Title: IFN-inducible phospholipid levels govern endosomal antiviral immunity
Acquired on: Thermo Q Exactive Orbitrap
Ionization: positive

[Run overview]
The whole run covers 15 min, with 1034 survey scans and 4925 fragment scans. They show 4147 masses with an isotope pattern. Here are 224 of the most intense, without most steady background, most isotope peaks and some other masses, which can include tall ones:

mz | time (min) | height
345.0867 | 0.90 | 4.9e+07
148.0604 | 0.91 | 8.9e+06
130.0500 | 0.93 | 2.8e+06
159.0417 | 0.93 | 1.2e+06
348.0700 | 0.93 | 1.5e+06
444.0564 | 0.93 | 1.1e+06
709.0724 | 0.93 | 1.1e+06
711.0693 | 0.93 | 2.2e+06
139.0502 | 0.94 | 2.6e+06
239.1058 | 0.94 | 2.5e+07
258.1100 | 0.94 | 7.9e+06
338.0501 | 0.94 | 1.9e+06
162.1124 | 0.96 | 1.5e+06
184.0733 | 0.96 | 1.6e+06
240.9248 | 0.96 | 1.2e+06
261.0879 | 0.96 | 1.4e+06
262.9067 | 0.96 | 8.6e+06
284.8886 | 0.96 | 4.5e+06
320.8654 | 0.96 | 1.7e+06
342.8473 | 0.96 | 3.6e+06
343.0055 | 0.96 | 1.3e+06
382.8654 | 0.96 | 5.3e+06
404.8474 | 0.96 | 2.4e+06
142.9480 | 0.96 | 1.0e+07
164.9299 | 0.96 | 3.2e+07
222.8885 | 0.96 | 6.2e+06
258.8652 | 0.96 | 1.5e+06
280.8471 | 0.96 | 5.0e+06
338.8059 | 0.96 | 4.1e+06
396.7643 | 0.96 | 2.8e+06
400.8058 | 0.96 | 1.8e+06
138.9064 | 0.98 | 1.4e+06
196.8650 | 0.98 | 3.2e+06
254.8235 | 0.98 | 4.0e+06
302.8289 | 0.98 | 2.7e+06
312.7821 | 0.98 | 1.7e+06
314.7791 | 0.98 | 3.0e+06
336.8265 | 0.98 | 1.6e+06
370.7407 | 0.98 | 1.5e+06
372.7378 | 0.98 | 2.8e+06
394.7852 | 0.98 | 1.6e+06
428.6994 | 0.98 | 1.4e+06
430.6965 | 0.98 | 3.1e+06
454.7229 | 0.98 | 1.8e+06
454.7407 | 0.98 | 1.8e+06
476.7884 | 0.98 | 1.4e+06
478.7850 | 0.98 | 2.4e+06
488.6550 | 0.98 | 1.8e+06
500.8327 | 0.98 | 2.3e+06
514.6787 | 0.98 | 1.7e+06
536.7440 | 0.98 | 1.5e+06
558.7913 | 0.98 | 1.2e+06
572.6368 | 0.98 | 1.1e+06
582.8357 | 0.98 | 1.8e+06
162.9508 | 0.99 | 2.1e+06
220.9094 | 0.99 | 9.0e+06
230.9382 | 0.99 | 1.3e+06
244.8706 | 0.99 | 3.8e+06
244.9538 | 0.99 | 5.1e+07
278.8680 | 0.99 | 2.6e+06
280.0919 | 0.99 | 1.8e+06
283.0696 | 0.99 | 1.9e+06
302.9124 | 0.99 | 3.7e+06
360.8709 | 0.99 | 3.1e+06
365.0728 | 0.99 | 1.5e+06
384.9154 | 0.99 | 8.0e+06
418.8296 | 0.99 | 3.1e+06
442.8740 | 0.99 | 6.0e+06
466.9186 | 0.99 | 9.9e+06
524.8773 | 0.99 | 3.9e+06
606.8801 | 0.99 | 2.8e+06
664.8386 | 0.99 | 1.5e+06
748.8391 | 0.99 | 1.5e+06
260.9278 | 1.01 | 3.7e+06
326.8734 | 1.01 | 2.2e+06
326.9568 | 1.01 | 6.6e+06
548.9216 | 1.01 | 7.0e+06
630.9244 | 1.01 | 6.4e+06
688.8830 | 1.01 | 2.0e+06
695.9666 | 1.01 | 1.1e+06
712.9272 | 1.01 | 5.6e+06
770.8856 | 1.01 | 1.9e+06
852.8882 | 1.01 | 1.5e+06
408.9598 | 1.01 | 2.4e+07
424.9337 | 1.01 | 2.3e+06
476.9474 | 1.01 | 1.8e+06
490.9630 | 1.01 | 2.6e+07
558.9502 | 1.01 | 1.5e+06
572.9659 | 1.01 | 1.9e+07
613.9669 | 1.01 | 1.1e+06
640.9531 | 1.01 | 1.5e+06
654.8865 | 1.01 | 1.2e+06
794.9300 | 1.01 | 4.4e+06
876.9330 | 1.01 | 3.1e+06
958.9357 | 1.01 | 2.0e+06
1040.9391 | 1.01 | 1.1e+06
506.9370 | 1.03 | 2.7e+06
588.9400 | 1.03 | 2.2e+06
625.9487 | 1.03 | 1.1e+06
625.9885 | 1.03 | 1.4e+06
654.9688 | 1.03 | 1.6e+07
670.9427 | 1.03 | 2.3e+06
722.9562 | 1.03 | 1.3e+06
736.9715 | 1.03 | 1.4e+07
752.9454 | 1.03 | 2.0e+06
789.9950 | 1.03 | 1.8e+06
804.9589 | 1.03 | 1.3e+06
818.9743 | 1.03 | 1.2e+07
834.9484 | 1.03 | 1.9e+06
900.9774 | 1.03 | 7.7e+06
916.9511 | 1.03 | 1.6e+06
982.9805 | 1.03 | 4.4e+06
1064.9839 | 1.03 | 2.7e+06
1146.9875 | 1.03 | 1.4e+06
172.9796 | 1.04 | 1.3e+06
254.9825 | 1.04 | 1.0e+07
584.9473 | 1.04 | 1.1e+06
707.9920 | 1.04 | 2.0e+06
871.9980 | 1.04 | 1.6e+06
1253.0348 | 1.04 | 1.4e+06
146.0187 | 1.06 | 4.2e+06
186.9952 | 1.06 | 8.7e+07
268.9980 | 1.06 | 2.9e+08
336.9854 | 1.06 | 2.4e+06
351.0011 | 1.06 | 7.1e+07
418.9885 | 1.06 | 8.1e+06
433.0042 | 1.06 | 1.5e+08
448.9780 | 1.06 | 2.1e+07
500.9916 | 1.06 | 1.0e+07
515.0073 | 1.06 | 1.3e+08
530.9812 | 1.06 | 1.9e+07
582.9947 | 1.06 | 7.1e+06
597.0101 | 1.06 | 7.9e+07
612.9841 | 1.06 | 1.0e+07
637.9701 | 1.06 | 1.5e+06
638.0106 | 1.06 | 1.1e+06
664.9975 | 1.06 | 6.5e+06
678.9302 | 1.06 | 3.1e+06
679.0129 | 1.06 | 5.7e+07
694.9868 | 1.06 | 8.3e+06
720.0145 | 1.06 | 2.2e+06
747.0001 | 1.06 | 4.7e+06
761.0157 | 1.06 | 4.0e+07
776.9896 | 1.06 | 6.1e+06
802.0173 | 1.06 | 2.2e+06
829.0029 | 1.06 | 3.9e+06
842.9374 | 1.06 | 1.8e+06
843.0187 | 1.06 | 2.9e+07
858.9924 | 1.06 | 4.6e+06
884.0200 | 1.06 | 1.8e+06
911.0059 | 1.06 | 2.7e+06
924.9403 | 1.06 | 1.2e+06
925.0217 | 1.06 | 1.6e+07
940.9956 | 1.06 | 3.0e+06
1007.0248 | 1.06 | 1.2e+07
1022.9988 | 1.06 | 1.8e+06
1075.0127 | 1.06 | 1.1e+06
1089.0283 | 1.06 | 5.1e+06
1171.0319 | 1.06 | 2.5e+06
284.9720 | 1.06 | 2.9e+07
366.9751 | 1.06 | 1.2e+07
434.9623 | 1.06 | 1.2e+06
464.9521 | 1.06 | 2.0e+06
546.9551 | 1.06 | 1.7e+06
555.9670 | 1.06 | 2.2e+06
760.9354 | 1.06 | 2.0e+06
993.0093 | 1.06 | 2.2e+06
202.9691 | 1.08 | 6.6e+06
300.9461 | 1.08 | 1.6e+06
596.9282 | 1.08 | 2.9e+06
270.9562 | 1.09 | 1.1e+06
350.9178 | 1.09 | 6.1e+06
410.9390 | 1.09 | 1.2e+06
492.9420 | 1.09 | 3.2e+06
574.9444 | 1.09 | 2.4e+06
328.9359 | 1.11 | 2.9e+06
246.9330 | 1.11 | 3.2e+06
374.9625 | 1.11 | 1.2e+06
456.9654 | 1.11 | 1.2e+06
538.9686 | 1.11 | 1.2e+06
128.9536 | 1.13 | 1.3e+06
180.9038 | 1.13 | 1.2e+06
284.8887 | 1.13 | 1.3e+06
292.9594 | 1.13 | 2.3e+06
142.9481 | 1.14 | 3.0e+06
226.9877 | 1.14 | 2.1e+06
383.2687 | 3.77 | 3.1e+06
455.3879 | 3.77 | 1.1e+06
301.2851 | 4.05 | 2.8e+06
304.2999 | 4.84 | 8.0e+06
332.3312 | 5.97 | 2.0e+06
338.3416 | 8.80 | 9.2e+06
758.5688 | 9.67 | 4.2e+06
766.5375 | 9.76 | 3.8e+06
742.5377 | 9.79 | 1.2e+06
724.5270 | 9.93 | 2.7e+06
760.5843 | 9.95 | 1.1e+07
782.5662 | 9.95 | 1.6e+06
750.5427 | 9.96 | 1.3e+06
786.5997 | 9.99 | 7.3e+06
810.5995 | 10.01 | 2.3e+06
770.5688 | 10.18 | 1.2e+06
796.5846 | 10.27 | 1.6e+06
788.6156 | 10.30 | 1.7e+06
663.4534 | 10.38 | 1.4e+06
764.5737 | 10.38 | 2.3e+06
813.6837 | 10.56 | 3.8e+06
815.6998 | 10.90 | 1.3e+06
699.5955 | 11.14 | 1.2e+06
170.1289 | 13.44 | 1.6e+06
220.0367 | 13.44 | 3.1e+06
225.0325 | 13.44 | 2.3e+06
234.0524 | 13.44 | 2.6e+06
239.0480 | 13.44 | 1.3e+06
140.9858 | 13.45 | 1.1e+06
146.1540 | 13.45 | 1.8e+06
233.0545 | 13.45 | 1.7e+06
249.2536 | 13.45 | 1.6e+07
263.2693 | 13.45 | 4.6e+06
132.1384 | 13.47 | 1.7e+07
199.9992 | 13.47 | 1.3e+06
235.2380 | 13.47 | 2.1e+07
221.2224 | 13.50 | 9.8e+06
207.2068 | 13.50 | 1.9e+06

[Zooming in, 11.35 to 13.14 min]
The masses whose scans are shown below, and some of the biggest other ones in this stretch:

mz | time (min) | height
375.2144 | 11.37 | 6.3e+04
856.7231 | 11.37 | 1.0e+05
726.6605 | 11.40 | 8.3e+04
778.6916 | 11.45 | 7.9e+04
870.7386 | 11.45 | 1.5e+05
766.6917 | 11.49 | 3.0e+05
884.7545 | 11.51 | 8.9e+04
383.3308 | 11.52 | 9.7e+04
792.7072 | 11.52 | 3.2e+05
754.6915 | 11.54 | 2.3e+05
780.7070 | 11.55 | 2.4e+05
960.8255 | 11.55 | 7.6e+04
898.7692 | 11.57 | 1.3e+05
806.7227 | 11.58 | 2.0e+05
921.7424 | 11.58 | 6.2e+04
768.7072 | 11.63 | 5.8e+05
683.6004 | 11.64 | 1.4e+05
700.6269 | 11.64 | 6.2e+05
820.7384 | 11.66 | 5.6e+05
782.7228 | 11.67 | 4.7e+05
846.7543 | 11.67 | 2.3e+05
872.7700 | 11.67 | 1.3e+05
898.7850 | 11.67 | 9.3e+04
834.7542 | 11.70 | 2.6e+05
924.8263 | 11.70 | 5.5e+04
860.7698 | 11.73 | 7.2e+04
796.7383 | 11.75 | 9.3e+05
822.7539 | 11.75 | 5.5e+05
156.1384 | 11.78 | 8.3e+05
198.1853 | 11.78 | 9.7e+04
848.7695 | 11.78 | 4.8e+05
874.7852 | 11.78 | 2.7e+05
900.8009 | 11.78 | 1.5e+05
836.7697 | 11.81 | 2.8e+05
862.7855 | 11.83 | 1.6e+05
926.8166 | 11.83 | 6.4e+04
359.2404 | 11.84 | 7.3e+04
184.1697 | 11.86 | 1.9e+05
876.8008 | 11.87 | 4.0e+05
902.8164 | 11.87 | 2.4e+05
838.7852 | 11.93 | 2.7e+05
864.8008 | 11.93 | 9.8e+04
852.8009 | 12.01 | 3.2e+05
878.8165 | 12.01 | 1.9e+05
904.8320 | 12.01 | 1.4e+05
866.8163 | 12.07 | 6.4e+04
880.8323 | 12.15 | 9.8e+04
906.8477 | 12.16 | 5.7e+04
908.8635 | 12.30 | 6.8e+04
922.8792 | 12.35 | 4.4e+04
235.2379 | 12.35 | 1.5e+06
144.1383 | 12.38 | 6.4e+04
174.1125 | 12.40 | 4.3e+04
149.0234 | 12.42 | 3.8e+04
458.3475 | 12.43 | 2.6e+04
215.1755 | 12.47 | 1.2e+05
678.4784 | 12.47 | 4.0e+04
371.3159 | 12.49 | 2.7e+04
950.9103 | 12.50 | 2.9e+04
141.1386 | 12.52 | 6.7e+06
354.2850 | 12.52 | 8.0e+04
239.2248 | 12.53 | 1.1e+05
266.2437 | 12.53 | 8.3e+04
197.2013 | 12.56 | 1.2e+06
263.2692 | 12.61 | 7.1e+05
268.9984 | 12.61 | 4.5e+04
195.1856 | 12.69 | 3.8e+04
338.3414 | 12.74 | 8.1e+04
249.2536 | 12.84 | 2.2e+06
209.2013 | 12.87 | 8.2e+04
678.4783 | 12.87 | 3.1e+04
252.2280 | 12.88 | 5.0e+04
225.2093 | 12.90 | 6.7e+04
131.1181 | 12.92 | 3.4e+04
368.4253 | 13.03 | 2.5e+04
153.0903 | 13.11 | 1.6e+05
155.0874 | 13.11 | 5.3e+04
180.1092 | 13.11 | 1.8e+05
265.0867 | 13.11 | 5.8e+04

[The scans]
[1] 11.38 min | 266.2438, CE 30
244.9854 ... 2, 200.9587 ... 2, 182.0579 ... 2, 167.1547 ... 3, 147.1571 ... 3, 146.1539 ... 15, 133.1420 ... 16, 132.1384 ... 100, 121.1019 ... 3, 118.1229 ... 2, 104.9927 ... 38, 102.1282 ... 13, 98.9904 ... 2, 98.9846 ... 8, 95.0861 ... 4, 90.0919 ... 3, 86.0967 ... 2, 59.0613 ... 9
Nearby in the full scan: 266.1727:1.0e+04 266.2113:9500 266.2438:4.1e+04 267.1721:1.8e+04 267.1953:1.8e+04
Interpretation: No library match. No formula scored well. Fragments with one fitting formula: 132.1384 C7H18NO+, 102.1282 C6H16N+.

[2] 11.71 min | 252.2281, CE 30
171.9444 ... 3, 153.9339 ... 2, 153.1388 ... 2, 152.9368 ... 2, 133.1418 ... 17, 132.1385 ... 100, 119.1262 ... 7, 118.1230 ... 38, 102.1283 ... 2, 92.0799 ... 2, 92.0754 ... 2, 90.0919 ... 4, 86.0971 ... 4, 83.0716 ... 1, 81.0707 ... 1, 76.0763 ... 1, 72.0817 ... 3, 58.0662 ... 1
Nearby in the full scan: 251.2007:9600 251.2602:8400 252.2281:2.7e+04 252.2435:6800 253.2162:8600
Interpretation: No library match. No formula scored well. Fragments with one fitting formula: 132.1385 C7H18NO+, 118.1230 C6H16NO+.

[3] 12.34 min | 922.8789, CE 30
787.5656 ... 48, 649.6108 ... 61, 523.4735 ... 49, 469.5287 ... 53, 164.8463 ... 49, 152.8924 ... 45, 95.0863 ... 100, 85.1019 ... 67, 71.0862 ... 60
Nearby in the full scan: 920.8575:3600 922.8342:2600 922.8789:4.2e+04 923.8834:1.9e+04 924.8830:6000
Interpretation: Best ion formula, uncertain: C58H116NO6+.
Annotated peaks: 523.4735 C33H63O4+; 95.0863 C7H11+; 85.1019 C6H13+; 71.0862 C5H11+

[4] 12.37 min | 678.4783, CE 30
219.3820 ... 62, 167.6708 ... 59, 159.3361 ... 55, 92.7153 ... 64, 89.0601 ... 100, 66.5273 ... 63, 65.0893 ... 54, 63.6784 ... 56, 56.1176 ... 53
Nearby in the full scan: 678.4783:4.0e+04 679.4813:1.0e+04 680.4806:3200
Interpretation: Best ion formula, uncertain: C35H68NO11+. This scan alone may not settle the call. Some main peaks are unassigned, so the spectrum may be mixed.

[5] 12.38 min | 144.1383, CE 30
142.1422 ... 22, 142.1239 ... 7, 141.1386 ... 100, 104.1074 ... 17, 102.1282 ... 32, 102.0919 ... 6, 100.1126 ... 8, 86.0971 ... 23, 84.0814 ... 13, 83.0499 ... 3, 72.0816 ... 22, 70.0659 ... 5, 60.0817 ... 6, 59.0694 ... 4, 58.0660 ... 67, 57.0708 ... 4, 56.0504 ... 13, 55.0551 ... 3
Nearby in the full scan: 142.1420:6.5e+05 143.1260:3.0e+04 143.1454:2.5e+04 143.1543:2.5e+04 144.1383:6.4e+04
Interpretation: Likely formula C8H17NO ([M+H]+, ion C8H18NO+). Confidence 0.83.
Annotated peaks: 104.1074 C5H14NO+ (loss of C3H4); 102.1282 C6H16N+ (loss of C2H2O); 102.0919 C5H12NO+ (loss of C3H6); 100.1126 C6H14N+ (loss of C2H4O); 86.0971 C5H12N+ (loss of C3H6O); 84.0814 C5H10N+ (loss of C3H8O); 72.0816 C4H10N+ (loss of C4H8O); 70.0659 C4H8N+ (loss of C4H10O); 60.0817 C3H10N+ (loss of C5H8O); 58.0660 C3H8N+ (loss of C5H10O); 56.0504 C3H6N+ (loss of C5H12O)

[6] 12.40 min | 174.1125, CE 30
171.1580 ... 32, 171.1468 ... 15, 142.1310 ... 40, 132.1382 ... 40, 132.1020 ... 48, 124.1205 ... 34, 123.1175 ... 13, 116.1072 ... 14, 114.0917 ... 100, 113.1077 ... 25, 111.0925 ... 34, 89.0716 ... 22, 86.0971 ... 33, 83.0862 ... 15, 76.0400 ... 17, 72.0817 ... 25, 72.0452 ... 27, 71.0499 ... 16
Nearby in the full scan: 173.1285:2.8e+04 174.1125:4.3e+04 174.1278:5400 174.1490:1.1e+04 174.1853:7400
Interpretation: Likely formula C8H15NO3 ([M+H]+, ion C8H16NO3+). Confidence 0.79.
Annotated peaks: 132.1020 C6H14NO2+ (loss of C2H2O); 116.1072 C6H14NO+ (loss of C2H2O2); 114.0917 C6H12NO+ (loss of C2H4O2); 86.0971 C5H12N+ (loss of C3H4O3); 83.0862 C6H11+ (loss of C2H5NO3); 76.0400 C2H6NO2+ (loss of C6H10O); 72.0817 C4H10N+ (loss of C4H6O3); 72.0452 C3H6NO+ (loss of C5H10O2); 71.0499 C4H7O+ (loss of C4H9NO2)

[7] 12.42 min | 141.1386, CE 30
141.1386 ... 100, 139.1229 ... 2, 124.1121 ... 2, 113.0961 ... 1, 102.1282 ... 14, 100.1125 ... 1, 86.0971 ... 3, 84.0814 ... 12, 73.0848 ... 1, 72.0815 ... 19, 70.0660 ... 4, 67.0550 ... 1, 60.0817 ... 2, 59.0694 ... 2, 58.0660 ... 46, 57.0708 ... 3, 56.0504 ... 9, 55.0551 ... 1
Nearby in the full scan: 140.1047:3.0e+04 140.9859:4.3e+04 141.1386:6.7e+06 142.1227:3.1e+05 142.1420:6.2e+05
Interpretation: Likely formula C8H16N2 ([M+H]+, ion C8H17N2+). Confidence 0.72.
Annotated peaks: 141.1386 precursor; 102.1282 C6H16N+ (loss of C2HN); 86.0971 C5H12N+ (loss of C3H5N); 84.0814 C5H10N+ (loss of C3H7N); 72.0815 C4H10N+ (loss of C4H7N); 70.0660 C4H8N+ (loss of C4H9N); 60.0817 C3H10N+ (loss of C5H7N); 58.0660 C3H8N+ (loss of C5H9N); 57.0708 C4H9+ (loss of C4H8N2); 56.0504 C3H6N+ (loss of C5H11N)

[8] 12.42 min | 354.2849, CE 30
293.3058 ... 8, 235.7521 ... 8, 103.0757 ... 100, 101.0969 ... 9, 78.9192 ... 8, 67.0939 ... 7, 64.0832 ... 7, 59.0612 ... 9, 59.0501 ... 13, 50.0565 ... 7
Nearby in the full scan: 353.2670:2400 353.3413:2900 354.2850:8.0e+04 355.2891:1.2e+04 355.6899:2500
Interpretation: Likely formula C17H36O6 ([M+NH4]+, ion C17H40NO6+). Confidence 0.88. Class: Organooxygen compounds. This scan alone may not settle the call.
Annotated peaks: 103.0757 C5H11O2+; 101.0969 C6H13O+; 59.0501 C3H7O+
Candidates for C17H36O6 [M+NH4]+, with the chance of each: CCCCOCCOCCOCOCCOCCOCCCC (0.38); something else (0.62)

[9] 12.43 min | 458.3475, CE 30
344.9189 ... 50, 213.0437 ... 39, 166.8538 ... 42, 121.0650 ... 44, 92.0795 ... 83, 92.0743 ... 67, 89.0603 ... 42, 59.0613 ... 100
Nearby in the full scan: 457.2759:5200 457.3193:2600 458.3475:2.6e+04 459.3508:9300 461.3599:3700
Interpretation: Best ion formula, uncertain: C25H48NO6+. This scan alone may not settle the call. Some main peaks are unassigned, so the spectrum may be mixed.

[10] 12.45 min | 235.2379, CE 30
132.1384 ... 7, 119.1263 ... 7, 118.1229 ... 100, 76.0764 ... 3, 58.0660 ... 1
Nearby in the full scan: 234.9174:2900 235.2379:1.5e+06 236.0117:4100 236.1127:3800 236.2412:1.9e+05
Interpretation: The ion at 118.1229 would be the monomer if this is a proton-bound dimer. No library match. No formula scored well. Fragments with one fitting formula: 132.1384 C7H18NO+, 118.1229 C6H16NO+.

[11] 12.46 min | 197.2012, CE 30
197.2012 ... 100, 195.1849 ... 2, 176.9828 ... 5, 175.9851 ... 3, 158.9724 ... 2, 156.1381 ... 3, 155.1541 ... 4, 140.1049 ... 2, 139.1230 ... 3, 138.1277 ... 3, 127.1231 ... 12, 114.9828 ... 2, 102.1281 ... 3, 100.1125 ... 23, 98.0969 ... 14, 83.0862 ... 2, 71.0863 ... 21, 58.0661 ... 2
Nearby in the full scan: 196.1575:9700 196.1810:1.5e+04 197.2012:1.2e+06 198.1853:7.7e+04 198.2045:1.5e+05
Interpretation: Likely formula C12H24N2 ([M+H]+, ion C12H25N2+). Confidence 0.80.
Annotated peaks: 197.2012 precursor; 155.1541 C9H19N2+ (loss of C3H6); 139.1230 C8H15N2+ (loss of C4H10); 138.1277 C9H16N+ (loss of C3H9N); 127.1231 C7H15N2+ (loss of C5H10); 102.1281 C6H16N+ (loss of C6H9N); 100.1125 C6H14N+ (loss of C6H11N); 98.0969 C6H12N+ (loss of C6H13N); 83.0862 C6H11+ (loss of C6H14N2); 71.0863 C5H11+ (loss of C7H14N2); 58.0661 C3H8N+ (loss of C9H17N)

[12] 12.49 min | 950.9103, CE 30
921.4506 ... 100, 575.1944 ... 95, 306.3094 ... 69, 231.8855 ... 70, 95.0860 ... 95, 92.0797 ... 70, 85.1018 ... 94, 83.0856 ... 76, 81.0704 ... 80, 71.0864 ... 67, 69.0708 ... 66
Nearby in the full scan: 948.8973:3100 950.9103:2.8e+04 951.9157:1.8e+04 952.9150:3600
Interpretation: Best ion formula, uncertain: C60H120NO6+. Confidence 0.81. Class: Glycerolipids.
Annotated peaks: 95.0860 C7H11+; 85.1018 C6H13+; 83.0856 C6H11+; 81.0704 C6H9+; 71.0864 C5H11+; 69.0708 C5H9+

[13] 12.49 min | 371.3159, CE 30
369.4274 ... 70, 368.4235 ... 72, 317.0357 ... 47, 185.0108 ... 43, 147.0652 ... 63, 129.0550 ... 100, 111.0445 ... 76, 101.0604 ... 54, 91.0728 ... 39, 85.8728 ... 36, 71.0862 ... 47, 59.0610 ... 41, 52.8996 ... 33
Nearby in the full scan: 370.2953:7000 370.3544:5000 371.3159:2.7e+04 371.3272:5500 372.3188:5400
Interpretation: [M+H]+ of C22H42O4, probably Di(2-ethylhexyl) adipate, CCCCC(CC)COC(=O)CCCCC(=O)OCC(CC)CCCC. Some main peaks are unassigned, so the spectrum may be mixed.

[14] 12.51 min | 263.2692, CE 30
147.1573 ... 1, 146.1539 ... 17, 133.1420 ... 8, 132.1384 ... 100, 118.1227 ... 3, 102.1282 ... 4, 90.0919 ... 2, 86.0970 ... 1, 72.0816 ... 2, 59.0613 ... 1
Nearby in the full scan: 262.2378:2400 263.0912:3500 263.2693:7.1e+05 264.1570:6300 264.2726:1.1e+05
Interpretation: Likely formula C7H17NO ([2M+H]+, ion C14H35N2O2+). Confidence 0.70. Class: Organonitrogen compounds. This ion alone may not settle the call.
Annotated peaks: 146.1539 C8H20NO+ (loss of C6H15NO); 132.1384 C7H18NO+ (loss of C7H17NO)

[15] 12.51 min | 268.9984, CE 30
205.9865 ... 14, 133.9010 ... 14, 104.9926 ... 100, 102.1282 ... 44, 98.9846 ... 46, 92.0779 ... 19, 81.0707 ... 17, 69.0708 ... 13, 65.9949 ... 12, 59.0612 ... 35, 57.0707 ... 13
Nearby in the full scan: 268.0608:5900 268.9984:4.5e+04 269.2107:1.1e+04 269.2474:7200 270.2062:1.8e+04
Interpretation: Probably not a sample metabolite as such: salt cluster ion, C6H9O6Na4+. Confidence 0.97.

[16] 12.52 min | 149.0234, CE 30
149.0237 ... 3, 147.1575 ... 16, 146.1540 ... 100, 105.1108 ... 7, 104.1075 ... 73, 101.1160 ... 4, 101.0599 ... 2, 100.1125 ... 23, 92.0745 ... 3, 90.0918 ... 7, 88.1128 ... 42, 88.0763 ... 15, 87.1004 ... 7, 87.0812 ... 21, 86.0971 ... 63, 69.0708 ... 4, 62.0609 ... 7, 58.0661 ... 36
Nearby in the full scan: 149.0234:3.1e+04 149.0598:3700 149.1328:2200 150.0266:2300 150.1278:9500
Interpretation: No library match. No formula scored well.

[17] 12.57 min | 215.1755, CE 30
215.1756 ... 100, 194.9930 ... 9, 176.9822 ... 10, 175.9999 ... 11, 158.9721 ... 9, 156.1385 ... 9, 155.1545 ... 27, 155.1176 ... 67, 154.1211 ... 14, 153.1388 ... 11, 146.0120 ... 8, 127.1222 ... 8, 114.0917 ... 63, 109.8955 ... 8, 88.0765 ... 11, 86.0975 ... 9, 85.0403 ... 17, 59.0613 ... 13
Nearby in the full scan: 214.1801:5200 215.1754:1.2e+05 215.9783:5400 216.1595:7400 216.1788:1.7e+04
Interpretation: Likely formula C11H22N2O2 ([M+H]+, ion C11H23N2O2+). Confidence 0.92.
Annotated peaks: 215.1756 precursor; 156.1385 C9H18NO+ (loss of C2H5NO); 155.1545 C9H19N2+ (loss of C2H4O2); 155.1176 C8H15N2O+ (loss of C3H8O); 153.1388 C9H17N2+ (loss of C2H6O2); 114.0917 C6H12NO+ (loss of C5H11NO); 88.0765 C4H10NO+ (loss of C7H13NO); 86.0975 C5H12N+ (loss of C6H11NO2); 85.0403 C3H5N2O+ (loss of C8H18O); 59.0613 C2H7N2+ (loss of C9H16O2)
Candidates for C11H22N2O2 [M+H]+, with the chance of each: CC(=O)CC(C)NCCCCNC(C)=O (0.11); N-(4-acetamidobutyl)pentanamide, CCCCC(=O)NCCCCNC(C)=O (in silico) (0.06); something else (0.83)

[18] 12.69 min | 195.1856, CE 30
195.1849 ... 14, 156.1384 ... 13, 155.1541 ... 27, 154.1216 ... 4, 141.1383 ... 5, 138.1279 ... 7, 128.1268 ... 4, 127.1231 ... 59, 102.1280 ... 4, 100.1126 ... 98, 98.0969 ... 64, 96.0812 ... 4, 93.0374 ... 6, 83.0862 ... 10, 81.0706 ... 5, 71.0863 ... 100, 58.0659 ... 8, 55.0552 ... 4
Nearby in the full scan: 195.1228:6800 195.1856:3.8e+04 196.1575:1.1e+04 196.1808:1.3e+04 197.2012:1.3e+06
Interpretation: Ion formula C12H23N2+; adduct and structure open. Confidence 0.96.
Annotated peaks: 195.1849 precursor; 155.1541 C9H19N2+ (loss of C3H4); 141.1383 C8H17N2+ (loss of C4H6); 138.1279 C9H16N+ (loss of C3H7N); 127.1231 C7H15N2+ (loss of C5H8); 102.1280 C6H16N+ (loss of C6H7N); 100.1126 C6H14N+ (loss of C6H9N); 98.0969 C6H12N+ (loss of C6H11N); 83.0862 C6H11+ (loss of C6H12N2); 81.0706 C6H9+ (loss of C6H14N2); 71.0863 C5H11+ (loss of C7H12N2); 58.0659 C3H8N+ (loss of C9H15N); 55.0552 C4H7+ (loss of C8H16N2)

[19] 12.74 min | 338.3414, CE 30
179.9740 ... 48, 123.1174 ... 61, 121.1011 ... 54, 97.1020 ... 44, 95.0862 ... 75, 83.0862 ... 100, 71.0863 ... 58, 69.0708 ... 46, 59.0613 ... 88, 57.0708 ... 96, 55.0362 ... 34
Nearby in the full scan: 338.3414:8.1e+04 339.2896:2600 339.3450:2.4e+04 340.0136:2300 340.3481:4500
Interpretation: Ion formula C22H44NO+; adduct and structure open. Confidence 1.00.
Annotated peaks: 123.1174 C9H15+; 121.1011 C9H13+; 97.1020 C7H13+; 95.0862 C7H11+; 83.0862 C6H11+; 71.0863 C5H11+; 69.0708 C5H9+; 57.0708 C4H9+

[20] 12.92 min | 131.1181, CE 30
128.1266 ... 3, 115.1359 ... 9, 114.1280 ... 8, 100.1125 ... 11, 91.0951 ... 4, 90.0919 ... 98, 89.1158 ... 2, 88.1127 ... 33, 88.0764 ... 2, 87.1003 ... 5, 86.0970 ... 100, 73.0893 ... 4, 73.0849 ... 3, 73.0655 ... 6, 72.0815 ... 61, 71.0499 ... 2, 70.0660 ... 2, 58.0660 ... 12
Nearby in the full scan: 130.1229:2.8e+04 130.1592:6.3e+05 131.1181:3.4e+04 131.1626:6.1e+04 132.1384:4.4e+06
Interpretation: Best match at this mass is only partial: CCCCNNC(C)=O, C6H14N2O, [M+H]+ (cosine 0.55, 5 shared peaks). No formula scored well. Losses from the precursor: HNCO to 88.1127, CH3NO to 86.0970. Fragments with one fitting formula: 100.1125 C6H14N+, 90.0919 C4H12NO+, 88.1127 C5H14N+, 86.0970 C5H12N+, 73.0655 C4H9O+, 72.0815 C4H10N+. Commonly read as 86.0970 (leucine or isoleucine immonium), though other structures fit. The spectrum may be mixed.

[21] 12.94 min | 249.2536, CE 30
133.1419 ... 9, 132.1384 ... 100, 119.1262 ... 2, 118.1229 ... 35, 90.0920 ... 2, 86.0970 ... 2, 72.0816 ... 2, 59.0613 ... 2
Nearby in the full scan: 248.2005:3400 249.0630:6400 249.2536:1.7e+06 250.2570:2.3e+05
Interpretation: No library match. No formula scored well. Fragments with one fitting formula: 132.1384 C7H18NO+, 118.1229 C6H16NO+.

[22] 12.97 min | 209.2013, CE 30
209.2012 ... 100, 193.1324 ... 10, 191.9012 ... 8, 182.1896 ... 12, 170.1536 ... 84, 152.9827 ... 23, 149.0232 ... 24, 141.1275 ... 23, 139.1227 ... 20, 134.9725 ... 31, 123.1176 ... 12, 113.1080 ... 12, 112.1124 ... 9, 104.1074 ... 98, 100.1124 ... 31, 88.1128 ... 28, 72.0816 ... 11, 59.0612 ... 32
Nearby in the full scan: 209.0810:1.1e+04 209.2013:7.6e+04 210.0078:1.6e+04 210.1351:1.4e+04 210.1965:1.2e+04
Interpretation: Best ion formula, uncertain: C13H25N2+. This spectrum alone may not be enough to confirm it. Some main peaks are unassigned, so the spectrum may be mixed.

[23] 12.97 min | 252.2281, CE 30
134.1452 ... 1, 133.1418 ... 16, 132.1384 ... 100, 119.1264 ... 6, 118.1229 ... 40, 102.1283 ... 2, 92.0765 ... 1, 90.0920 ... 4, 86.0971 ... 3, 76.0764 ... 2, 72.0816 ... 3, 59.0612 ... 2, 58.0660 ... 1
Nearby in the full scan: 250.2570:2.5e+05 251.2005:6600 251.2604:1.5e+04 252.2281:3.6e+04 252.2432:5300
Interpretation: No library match. No formula scored well. Fragments with one fitting formula: 132.1384 C7H18NO+, 118.1229 C6H16NO+.

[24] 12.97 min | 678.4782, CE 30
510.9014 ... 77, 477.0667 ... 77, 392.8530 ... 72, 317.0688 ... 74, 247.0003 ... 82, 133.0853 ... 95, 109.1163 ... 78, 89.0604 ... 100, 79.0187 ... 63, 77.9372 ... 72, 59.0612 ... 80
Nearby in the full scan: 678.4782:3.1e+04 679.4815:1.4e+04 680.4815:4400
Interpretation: [M+NH4]+ of C35H64O11; best candidate, uncertain: CCCCCCCCCc1ccc(OCCOCCOCCOCCOCCOCCOCCOCCOCCOCCO)cc1. Some main peaks are unassigned, so the spectrum may be mixed.

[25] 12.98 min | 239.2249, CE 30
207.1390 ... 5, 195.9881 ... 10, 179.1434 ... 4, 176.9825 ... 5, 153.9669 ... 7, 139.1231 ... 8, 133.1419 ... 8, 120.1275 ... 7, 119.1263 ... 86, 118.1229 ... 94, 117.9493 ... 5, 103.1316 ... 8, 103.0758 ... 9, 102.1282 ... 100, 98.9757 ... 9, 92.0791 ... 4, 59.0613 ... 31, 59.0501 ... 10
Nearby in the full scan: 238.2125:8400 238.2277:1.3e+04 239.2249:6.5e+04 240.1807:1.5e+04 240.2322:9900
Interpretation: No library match. No formula scored well. Fragments with one fitting formula: 139.1231 C8H15N2+, 102.1282 C6H16N+.

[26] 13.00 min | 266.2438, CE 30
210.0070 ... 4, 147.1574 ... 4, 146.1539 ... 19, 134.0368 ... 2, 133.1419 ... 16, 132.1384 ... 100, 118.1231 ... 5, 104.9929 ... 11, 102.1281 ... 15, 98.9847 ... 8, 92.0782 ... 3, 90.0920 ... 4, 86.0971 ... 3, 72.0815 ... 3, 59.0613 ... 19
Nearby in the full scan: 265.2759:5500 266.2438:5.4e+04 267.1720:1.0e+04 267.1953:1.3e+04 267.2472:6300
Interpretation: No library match. No formula scored well. Fragments with one fitting formula: 132.1384 C7H18NO+, 102.1281 C6H16N+.

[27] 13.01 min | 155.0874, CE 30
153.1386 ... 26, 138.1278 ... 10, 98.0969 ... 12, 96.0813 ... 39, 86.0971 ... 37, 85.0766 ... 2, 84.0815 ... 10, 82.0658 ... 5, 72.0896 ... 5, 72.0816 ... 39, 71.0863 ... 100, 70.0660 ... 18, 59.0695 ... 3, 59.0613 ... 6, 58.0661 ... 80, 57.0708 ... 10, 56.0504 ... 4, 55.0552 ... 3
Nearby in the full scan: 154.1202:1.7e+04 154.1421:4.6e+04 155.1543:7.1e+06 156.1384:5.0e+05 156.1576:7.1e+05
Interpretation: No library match. No formula scored well. The spectrum may be mixed.

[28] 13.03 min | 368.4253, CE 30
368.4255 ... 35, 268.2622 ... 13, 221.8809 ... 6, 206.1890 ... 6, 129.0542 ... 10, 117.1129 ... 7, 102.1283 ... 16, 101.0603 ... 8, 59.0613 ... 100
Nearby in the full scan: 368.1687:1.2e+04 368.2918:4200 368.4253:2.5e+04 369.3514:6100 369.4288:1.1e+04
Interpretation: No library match. No formula scored well. Fragments with one fitting formula: 102.1283 C6H16N+, 101.0603 C5H9O2+.

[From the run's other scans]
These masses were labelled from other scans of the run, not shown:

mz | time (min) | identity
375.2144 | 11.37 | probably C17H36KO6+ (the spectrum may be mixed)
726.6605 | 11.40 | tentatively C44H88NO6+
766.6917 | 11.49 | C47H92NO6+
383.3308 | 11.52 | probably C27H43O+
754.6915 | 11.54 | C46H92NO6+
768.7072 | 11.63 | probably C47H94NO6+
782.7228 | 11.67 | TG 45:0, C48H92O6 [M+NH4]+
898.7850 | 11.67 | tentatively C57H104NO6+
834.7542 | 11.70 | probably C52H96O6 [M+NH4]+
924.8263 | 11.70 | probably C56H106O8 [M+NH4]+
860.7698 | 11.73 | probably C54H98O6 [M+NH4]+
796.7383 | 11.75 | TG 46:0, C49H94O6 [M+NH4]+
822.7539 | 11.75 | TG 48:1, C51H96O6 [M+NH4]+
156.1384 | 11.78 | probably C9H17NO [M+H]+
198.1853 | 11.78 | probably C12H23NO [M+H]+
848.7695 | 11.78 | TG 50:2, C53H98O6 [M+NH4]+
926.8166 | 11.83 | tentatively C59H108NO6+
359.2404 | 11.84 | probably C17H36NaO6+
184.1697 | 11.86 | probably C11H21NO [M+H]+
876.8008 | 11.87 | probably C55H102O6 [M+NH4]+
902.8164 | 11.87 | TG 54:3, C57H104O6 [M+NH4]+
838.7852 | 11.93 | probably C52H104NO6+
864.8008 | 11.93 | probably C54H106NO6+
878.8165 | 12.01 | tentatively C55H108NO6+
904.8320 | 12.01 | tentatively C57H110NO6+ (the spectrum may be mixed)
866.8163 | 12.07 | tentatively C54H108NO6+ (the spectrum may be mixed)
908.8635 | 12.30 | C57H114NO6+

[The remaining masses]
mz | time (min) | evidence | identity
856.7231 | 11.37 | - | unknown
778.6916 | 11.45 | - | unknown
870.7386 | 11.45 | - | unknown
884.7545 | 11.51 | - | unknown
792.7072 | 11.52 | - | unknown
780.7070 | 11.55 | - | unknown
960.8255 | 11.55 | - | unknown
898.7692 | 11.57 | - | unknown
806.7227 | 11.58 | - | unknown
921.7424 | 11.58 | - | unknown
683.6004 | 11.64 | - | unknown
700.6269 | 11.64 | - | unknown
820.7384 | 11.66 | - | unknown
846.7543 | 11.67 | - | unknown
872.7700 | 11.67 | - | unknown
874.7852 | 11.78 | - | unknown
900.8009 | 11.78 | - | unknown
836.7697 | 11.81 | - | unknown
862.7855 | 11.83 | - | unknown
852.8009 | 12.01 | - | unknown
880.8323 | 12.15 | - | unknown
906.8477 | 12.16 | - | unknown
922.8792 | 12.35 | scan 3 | tentatively C58H116NO6+
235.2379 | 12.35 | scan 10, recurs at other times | unknown (perhaps background, or a peak's tail)
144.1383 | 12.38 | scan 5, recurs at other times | probably C8H17NO [M+H]+ (perhaps background, or a peak's tail)
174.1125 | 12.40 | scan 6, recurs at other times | probably C8H15NO3 [M+H]+ (perhaps background, or a peak's tail)
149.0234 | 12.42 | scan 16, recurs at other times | unknown (perhaps background, or a peak's tail)
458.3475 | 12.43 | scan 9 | tentatively C25H48NO6+ (the spectrum may be mixed)
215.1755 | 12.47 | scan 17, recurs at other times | probably C11H22N2O2 [M+H]+ (perhaps background, or a peak's tail)
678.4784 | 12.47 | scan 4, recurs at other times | tentatively C35H68NO11+ (the spectrum may be mixed) (perhaps background, or a peak's tail)
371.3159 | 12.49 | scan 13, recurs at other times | likely Di(2-ethylhexyl) adipate, C22H42O4 [M+H]+ (the spectrum may be mixed), usually a lab contaminant (perhaps background, or a peak's tail)
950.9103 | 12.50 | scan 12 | tentatively C60H120NO6+
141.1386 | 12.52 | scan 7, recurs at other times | probably C8H16N2 [M+H]+ (perhaps background, or a peak's tail)
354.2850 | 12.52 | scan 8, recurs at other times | probably C17H36O6 [M+NH4]+ (perhaps background, or a peak's tail)
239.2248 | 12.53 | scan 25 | unknown
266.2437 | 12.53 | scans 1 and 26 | unknown
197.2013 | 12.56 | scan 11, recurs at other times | probably C12H24N2 [M+H]+ (perhaps background, or a peak's tail)
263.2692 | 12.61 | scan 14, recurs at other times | probably C7H17NO [2M+H]+ (perhaps background, or a peak's tail)
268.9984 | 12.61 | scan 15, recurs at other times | probably a salt cluster ion (perhaps background, or a peak's tail)
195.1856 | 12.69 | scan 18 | C12H23N2+
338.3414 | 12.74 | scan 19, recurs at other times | C22H44NO+ (perhaps background, or a peak's tail)
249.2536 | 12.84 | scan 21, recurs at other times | unknown (perhaps background, or a peak's tail)
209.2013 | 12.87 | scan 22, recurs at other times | tentatively C13H25N2+ (the spectrum may be mixed) (perhaps background, or a peak's tail)
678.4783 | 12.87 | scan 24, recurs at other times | tentatively CCCCCCCCCc1ccc(OCCOCCOCCOCCOCCOCCOCCOCCOCCOCCO)cc1, C35H64O11 [M+NH4]+ (the spectrum may be mixed), usually a lab contaminant (perhaps background, or a peak's tail)
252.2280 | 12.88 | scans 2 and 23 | unknown
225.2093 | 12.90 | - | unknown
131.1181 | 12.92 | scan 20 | unknown
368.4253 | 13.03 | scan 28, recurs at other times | unknown (perhaps background, or a peak's tail)
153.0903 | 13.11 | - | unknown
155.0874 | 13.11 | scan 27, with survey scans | probably an isotope peak of 153.0903
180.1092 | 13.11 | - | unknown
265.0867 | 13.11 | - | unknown